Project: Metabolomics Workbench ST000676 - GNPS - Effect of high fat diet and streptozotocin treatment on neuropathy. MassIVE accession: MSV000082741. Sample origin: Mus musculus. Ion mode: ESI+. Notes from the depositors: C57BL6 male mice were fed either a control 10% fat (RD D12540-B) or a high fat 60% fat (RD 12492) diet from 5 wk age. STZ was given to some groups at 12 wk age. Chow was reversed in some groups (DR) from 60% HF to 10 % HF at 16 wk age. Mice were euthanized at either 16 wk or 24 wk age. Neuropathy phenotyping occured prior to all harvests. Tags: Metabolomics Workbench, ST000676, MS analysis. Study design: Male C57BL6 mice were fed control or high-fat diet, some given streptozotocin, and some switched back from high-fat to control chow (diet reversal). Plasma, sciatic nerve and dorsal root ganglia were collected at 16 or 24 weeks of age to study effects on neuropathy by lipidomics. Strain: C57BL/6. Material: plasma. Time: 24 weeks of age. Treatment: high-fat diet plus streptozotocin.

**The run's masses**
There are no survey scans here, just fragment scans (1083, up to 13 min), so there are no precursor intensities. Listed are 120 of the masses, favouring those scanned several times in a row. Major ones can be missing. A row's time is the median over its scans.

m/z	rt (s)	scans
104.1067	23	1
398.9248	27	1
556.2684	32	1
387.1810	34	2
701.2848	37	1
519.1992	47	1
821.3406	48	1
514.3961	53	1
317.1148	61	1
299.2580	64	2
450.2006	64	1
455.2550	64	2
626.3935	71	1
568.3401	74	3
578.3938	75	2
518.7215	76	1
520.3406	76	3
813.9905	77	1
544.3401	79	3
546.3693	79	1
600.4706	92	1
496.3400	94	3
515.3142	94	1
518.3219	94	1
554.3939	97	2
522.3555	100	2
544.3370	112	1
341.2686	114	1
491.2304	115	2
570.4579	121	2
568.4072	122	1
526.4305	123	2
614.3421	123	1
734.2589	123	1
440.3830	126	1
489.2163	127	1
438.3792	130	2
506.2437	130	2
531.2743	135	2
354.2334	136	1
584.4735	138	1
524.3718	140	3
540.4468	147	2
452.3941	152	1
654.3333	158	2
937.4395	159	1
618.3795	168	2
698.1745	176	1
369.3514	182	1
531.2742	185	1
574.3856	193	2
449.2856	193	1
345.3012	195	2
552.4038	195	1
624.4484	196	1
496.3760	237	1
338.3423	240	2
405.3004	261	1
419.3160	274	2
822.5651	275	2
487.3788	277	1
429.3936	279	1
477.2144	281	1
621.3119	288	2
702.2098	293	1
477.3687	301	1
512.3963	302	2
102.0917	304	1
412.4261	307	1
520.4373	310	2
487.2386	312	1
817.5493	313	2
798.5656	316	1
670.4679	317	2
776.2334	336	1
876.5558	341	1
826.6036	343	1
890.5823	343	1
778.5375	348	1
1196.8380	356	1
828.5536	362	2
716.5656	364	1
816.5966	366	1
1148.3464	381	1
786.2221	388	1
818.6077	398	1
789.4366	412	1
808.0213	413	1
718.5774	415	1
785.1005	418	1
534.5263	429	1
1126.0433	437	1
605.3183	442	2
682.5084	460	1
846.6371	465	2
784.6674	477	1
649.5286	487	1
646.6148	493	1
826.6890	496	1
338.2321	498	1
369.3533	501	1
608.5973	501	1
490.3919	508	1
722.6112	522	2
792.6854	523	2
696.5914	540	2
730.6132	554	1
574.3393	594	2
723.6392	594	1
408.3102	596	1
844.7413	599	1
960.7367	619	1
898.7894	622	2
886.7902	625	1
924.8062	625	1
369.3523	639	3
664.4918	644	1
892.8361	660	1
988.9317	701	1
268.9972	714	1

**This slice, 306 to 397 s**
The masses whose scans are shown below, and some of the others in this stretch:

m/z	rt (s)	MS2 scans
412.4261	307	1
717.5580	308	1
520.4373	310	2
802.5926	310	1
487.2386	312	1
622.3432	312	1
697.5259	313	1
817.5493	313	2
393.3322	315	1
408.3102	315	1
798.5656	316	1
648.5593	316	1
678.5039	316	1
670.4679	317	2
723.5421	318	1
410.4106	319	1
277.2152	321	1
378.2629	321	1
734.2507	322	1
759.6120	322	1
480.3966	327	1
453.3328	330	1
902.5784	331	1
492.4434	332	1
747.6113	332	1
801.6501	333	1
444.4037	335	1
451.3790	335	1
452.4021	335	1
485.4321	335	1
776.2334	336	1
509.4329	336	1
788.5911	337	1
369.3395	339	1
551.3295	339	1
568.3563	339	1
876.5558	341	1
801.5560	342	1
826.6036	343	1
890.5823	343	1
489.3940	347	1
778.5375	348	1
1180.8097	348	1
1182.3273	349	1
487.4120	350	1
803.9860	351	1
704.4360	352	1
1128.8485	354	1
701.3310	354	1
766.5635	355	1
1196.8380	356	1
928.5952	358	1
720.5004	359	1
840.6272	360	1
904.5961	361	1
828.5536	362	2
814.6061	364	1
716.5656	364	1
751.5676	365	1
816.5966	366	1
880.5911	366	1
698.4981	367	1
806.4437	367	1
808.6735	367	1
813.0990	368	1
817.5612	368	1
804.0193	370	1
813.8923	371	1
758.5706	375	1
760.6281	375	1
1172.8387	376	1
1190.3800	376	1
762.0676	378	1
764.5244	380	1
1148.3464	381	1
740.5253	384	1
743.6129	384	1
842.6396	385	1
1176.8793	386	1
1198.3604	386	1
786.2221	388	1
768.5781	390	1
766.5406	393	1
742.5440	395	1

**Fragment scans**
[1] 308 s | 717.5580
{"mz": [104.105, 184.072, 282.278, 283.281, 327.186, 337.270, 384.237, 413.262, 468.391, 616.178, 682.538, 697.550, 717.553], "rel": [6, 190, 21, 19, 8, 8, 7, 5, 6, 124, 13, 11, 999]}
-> Likely the lipid SM 34:2;O3 (C39H77N2O7P, [M+H]+). Another ion of the same compound would help confirm this.
Annotated peaks:
  184.072 C5H15NO4P+
  282.278 C18H36NO+
  717.553 C39H78N2O7P+ precursor

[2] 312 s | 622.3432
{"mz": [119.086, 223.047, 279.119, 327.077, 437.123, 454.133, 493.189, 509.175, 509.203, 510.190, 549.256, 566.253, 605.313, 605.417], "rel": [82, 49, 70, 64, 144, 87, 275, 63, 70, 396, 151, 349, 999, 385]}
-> Mass differences fit NH3 to 605.313. Fragments with one fitting formula: 119.086 C9H11+. Formula: undetermined. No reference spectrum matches.

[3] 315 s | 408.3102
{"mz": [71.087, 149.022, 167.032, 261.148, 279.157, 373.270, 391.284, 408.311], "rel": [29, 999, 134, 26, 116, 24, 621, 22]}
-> C24H42NO4+; most likely C24H38O4 as [M+NH4]+. No structure assigned. Class: Benzene and substituted derivatives.
Annotated peaks:
  149.022 C8H5O3+
  279.157 C16H23O4+
  391.284 C24H39O4+ (NH3 lost)
  408.311 C24H42NO4+ precursor

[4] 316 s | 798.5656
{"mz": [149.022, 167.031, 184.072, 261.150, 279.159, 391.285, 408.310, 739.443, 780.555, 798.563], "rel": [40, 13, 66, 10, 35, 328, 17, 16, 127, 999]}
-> C44H81NO9P+; most likely C44H80NO9P as [M+H]+. No structure assigned. A better scan would help confirm this.
Annotated peaks:
  149.022 C8H5O3+
  184.072 C5H15NO4P+
  279.159 C16H23O4+
  391.285 C24H39O4+
  408.310 C24H42NO4+
  780.555 C44H79NO8P+ (H2O lost)
  798.563 C44H81NO9P+ precursor

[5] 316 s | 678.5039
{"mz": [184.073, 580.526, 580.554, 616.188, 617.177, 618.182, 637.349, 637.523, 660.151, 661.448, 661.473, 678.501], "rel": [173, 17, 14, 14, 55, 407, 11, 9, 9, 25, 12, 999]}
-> Composition C36H73NO8P+; not identified further.

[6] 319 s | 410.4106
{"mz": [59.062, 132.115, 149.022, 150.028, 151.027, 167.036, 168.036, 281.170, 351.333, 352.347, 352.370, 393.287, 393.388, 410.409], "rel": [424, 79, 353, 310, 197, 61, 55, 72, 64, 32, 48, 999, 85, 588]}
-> Composition C25H52N3O+; not identified further. A better scan would help confirm this. Much of the strong signal is not assigned to this ion.

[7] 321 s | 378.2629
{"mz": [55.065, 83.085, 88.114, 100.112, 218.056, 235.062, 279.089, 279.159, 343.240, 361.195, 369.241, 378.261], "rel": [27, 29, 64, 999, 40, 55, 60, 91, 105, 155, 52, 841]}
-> C22H36NO4+; most likely C22H35NO4 as [M+H]+. No structure assigned. A better scan would help confirm this.
Ranked candidates for C22H35NO4 [M+H]+:
  12% CCCCCCCCOC(=O)c1ccccc1C(=O)OCCN(CC)CC
  88% not listed
Annotated peaks:
  100.112 C6H14N+
  279.159 C16H23O4+ (C6H13N lost)
  378.261 C22H36NO4+ precursor

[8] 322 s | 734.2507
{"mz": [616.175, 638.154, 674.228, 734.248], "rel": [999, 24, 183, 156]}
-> Mass differences fit C2H4O2 to 674.228. Candidate ion formulas, none certain: C35H44NO14S+ 0.09. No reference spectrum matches.

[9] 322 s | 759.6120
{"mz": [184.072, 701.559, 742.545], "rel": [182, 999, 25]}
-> Ion formula probably C44H85N2NaO4P+. A better scan would help confirm this.
Annotated peaks:
  701.559 C42H79NaO4P+ (C2H6N2 lost)

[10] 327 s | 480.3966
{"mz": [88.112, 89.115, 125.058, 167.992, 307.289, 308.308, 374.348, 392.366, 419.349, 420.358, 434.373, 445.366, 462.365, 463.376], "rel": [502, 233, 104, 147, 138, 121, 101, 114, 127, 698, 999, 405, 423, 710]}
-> Fragments with one fitting formula: 88.112 C5H14N+. Formula: undetermined. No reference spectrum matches.

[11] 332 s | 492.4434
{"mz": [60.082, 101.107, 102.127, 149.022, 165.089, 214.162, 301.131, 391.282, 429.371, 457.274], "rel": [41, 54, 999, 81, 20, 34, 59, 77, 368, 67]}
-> Ion formula probably C31H58NO3+. A better scan would help confirm this.
Annotated peaks:
  429.371 C29H49O2+

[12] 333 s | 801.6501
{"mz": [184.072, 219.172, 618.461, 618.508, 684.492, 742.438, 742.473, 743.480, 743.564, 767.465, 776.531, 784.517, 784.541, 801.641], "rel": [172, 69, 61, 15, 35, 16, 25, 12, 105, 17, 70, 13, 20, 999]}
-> Ion formula probably C45H90N2O7P+.
Annotated peaks:
  184.072 C5H15NO4P+
  743.564 C41H80N2O7P+ (C4H10 lost)
  801.641 C45H90N2O7P+ precursor

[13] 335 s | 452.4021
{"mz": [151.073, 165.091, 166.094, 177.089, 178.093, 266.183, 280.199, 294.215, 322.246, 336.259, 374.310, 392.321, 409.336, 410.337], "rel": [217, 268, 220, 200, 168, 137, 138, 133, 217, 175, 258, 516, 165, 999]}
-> Formula: undetermined. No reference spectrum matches.

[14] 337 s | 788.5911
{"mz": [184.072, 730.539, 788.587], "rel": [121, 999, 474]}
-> Ion formula probably C42H83N3O8P+.
Ranked candidates for C42H82N3O8P [M+H]+:
  14% CCCCCCCCCCCCCCCC(=O)OCC(COP(=O)([O-])OCC[N+](C)(C)C)OC(=O)CCCCCCCCCCCCC1(CCCC)N=N1
  5% CCCCCCCCCCCCCCCCCC(=O)OCC(COP(=O)([O-])OCC[N+](C)(C)C)OC(=O)CCCCCCCCCCC1(CCCC)N=N1
  3% CCCCCCCCCCCCCCCCCC(=O)OCC(COP(=O)([O-])OCC[N+](C)(C)C)OC(=O)CCCCC1(CCCCCCCCCC)N=N1
  78% not listed
Annotated peaks:
  730.539 C40H77NO8P+ (C2H6N2 lost)
  788.587 C42H83N3O8P+ precursor

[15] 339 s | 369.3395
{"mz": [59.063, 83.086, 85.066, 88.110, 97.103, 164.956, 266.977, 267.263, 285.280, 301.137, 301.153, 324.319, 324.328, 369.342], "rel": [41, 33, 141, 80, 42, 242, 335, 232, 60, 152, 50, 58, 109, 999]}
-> Fragments with one fitting formula: 83.086 C6H11+. Formula: undetermined. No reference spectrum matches.

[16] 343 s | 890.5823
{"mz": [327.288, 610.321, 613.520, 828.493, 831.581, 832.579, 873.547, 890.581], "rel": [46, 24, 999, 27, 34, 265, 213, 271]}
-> Composition C46H85NO13P+; not identified further.
Annotated peaks:
  327.288 C20H39O3+
  613.520 C40H69O4+
  873.547 C46H82O13P+ (NH3 lost)
  890.581 C46H85NO13P+ precursor

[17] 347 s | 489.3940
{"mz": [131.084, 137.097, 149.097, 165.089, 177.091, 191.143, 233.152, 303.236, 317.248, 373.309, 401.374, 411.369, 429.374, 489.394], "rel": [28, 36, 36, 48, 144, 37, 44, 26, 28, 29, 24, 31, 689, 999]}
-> Composition C31H53O4+; not identified further.
Annotated peaks:
  131.084 C10H11+
  137.097 C9H13O+
  149.097 C10H13O+
  177.091 C11H13O2+
  191.143 C13H19O+
  233.152 C15H21O2+
  317.248 C21H33O2+
  373.309 C25H41O2+
  429.374 C29H49O2+ (C2H4O2 lost)
  489.394 C31H53O4+ precursor

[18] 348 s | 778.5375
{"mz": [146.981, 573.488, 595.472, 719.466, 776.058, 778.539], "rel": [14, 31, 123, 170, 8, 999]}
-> Ion formula probably C42H78NNaO8P+.
Annotated peaks:
  146.981 C2H5NaO4P+
  719.466 C39H69NaO8P+ (C3H9N lost)
  778.539 C42H78NNaO8P+ precursor

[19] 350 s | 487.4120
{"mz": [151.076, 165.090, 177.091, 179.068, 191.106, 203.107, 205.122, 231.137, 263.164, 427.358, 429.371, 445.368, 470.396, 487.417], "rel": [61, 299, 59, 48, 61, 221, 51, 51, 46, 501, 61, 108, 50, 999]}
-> Ion formula probably C32H55O3+.
Ranked candidates for C32H54O3 [M+H]+:
  21% C=CCOCc1c(O)c(C)c(C)c2c1CCC(C)(CCCC(C)CCCC(C)CCCC(C)C)O2
  19% Cc1c(C)c2c(c(C)c1OCC1CO1)CCC(C)(CCCC(C)CCCC(C)CCCC(C)C)O2
  8% Cc1c(C)c2c(c(C)c1O)CC(CC1CO1)C(C)(CCCC(C)CCCC(C)CCCC(C)C)O2
  6% Cc1c(C)c2c(c(C)c1O)CC(OC1CC1)C(C)(CCCC(C)CCCC(C)CCCC(C)C)O2
  46% not listed
Annotated peaks:
  151.076 C9H11O2+
  165.090 C10H13O2+
  177.091 C11H13O2+
  191.106 C12H15O2+
  203.107 C13H15O2+
  205.122 C13H17O2+
  231.137 C15H19O2+
  263.164 C16H23O3+
  427.358 C29H47O2+ (C3H8O lost)
  429.371 C29H49O2+ (C3H6O lost)
  445.368 C29H49O3+ (C3H6 lost)
  487.417 C32H55O3+ precursor

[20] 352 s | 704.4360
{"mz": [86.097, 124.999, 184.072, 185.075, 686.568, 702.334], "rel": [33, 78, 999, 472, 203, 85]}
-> Ion formula probably C39H63NO8P+.
Annotated peaks:
  124.999 C2H6O4P+
  184.072 C5H15NO4P+

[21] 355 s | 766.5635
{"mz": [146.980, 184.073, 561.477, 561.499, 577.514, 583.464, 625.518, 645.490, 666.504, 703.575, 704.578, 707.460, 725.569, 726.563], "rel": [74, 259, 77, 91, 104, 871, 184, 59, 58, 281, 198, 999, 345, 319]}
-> Composition C40H81NO10P+; not identified further. A better scan would help confirm this.

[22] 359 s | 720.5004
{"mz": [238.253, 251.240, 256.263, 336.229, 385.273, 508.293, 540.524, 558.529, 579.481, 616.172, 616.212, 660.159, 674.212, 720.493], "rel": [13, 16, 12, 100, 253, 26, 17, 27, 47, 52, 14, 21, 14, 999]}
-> A weak lead: PE O-36:7, C41H70NO7P, [M+H]+.
Annotated peaks:
  238.253 C16H32N+
  256.263 C16H34NO+
  508.293 C28H45O6P+•
  720.493 C41H71NO7P+ precursor

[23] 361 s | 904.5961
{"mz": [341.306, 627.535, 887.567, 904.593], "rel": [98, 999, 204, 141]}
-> Lipid: PI 38:4 (C47H83O13P, [M+NH4]+).
Annotated peaks:
  341.306 C21H41O3+
  627.535 C41H71O4+
  887.567 C47H84O13P+ (NH3 lost)
  904.593 C47H87NO13P+ precursor

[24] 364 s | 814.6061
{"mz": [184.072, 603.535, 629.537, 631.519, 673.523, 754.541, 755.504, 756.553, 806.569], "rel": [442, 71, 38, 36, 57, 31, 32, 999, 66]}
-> Ion formula probably C47H86NNaO6P+. Another ion of the same compound would help confirm this.

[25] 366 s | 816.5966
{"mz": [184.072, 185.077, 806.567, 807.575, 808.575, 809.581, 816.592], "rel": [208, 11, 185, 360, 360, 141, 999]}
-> ether phosphatidylcholine; PC O-40:8; C48H82NO7P; [M+H]+.
Annotated peaks:
  184.072 C5H15NO4P+
  816.592 C48H83NO7P+ precursor

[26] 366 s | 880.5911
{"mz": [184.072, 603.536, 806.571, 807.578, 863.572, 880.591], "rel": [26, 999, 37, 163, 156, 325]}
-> Composition C45H87NO13P+; not identified further.

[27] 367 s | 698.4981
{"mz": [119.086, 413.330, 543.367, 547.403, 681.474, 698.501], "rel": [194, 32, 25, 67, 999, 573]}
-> Ion formula probably C42H68NO7+.
Ranked candidates for C42H64O7 [M+NH4]+:
  14% CCCCCCCCCCCCCCCCCC(=O)OCC(O)C1OC(c2ccc(C)c(C)c2)OC2COC(c3ccc(C)c(C)c3)OC21
  86% not listed
Annotated peaks:
  119.086 C9H11+
  681.474 C42H65O7+ (NH3 lost)
  698.501 C42H68NO7+ precursor

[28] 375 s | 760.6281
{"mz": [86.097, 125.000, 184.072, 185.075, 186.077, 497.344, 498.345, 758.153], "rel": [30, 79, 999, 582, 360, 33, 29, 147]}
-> Level 3: PC O-35:1 | C43H86NO7P | [M+H]+.
Annotated peaks:
  125.000 C2H6O4P+
  184.072 C5H15NO4P+
  186.077 C8H12NO4+

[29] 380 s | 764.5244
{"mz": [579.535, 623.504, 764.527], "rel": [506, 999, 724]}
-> Ion formula probably C43H75NO8P+. A better scan would help confirm this.
Annotated peaks:
  579.535 C37H71O4+
  623.504 C41H67O4+
  764.527 C43H75NO8P+ precursor

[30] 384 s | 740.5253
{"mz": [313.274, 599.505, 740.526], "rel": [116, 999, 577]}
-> Composition C41H75NO8P+; not identified further.
Annotated peaks:
  313.274 C19H37O3+
  599.505 C39H67O4+
  740.526 C41H75NO8P+ precursor

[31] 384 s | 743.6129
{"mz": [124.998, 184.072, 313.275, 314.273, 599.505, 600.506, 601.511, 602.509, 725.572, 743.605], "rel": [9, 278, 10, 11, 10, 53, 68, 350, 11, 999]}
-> Likely the lipid SM 37:2;O2 (C42H83N2O6P, [M+H]+). A better scan would help confirm this.
Annotated peaks:
  184.072 C5H15NO4P+
  743.605 C42H84N2O6P+ precursor

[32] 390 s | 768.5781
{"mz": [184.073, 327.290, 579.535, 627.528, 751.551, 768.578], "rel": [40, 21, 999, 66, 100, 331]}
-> [M+NH4]+ of PG 34:0, C40H79O10P (rule-based lipid annotation).
Annotated peaks:
  579.535 C37H71O4+
  751.551 C40H80O10P+ (NH3 lost)
  768.578 C40H83NO10P+ precursor

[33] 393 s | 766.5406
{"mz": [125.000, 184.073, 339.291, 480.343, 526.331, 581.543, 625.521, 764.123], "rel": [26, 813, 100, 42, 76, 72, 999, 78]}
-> Composition C43H77NO8P+; not identified further.
Annotated peaks:
  184.073 C5H15NO4P+
  480.343 C24H51NO6P+
  526.331 C28H49NO6P+
  625.521 C41H69O4+

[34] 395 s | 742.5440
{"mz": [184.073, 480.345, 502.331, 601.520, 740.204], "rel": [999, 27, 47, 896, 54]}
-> Ion formula probably C41H77NO8P+.
Annotated peaks:
  184.073 C5H15NO4P+
  502.331 C26H49NO6P+
  601.520 C39H69O4+

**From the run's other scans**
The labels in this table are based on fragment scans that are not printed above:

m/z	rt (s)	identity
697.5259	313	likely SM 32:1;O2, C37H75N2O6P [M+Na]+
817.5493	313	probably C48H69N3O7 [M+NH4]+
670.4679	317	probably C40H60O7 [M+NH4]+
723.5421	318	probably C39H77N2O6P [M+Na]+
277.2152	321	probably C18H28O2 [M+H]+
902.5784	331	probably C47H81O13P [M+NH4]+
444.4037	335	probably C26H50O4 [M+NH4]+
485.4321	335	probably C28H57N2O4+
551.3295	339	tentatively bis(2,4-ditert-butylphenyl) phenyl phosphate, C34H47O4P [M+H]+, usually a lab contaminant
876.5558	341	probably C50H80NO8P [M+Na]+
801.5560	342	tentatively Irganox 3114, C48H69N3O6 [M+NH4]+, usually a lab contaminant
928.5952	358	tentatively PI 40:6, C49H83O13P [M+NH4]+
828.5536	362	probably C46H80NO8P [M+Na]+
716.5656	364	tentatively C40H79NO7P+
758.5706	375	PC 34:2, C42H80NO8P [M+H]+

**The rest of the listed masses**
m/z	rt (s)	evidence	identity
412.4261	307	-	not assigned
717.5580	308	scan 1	likely SM 34:2;O3, C39H77N2O7P [M+H]+
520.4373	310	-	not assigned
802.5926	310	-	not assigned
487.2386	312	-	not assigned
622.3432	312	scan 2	not assigned
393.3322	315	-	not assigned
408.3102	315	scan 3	probably C24H38O4 [M+NH4]+
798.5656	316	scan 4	probably C44H80NO9P [M+H]+
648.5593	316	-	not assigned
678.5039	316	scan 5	probably C36H73NO8P+
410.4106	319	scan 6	probably C25H52N3O+ (the spectrum may be mixed)
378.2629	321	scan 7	probably C22H35NO4 [M+H]+
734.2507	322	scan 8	not assigned
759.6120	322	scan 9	tentatively C44H85N2NaO4P+
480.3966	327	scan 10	not assigned
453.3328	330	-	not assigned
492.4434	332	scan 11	tentatively C31H58NO3+
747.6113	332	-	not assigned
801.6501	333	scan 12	tentatively C45H90N2O7P+
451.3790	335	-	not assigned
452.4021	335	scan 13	not assigned
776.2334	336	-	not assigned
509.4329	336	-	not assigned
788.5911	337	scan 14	tentatively C42H83N3O8P+
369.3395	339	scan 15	not assigned
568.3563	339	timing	probably [M+NH4]+ of the molecule that gives 551.3295 (tentatively bis(2,4-ditert-butylphenyl) phenyl phosphate), usually a lab contaminant
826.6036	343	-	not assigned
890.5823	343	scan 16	C46H85NO13P+
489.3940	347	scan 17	C31H53O4+
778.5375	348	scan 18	tentatively C42H78NNaO8P+
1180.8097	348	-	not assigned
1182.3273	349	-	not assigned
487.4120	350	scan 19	tentatively C32H55O3+
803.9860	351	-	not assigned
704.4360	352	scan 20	tentatively C39H63NO8P+
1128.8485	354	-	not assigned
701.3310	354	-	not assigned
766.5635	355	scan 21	probably C40H81NO10P+
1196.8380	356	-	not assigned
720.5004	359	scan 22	tentatively PE O-36:7, C41H70NO7P [M+H]+
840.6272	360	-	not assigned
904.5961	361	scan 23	PI 38:4, C47H83O13P [M+NH4]+
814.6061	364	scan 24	tentatively C47H86NNaO6P+
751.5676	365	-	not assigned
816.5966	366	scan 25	PC O-40:8, C48H82NO7P [M+H]+
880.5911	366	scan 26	C45H87NO13P+
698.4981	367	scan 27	tentatively C42H68NO7+
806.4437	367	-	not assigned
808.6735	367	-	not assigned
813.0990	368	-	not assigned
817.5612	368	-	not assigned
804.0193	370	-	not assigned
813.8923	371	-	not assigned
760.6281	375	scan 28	PC O-35:1, C43H86NO7P [M+H]+
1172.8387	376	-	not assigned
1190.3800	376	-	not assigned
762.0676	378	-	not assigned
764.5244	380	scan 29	tentatively C43H75NO8P+
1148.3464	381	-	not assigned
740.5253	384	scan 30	C41H75NO8P+
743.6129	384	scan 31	likely SM 37:2;O2, C42H83N2O6P [M+H]+
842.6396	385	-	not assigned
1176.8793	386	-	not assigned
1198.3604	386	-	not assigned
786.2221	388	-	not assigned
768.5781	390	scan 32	PG 34:0 or its isomer BMP, C40H79O10P [M+NH4]+
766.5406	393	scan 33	C43H77NO8P+
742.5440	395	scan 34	tentatively C41H77NO8P+

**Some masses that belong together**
- At 339 s, 2 masses probably come from one molecule, tentatively bis(2,4-ditert-butylphenyl) phenyl phosphate (C34H47O4P), usually a lab contaminant: 551.3295 [M+H]+ and 568.3563 [M+NH4]+.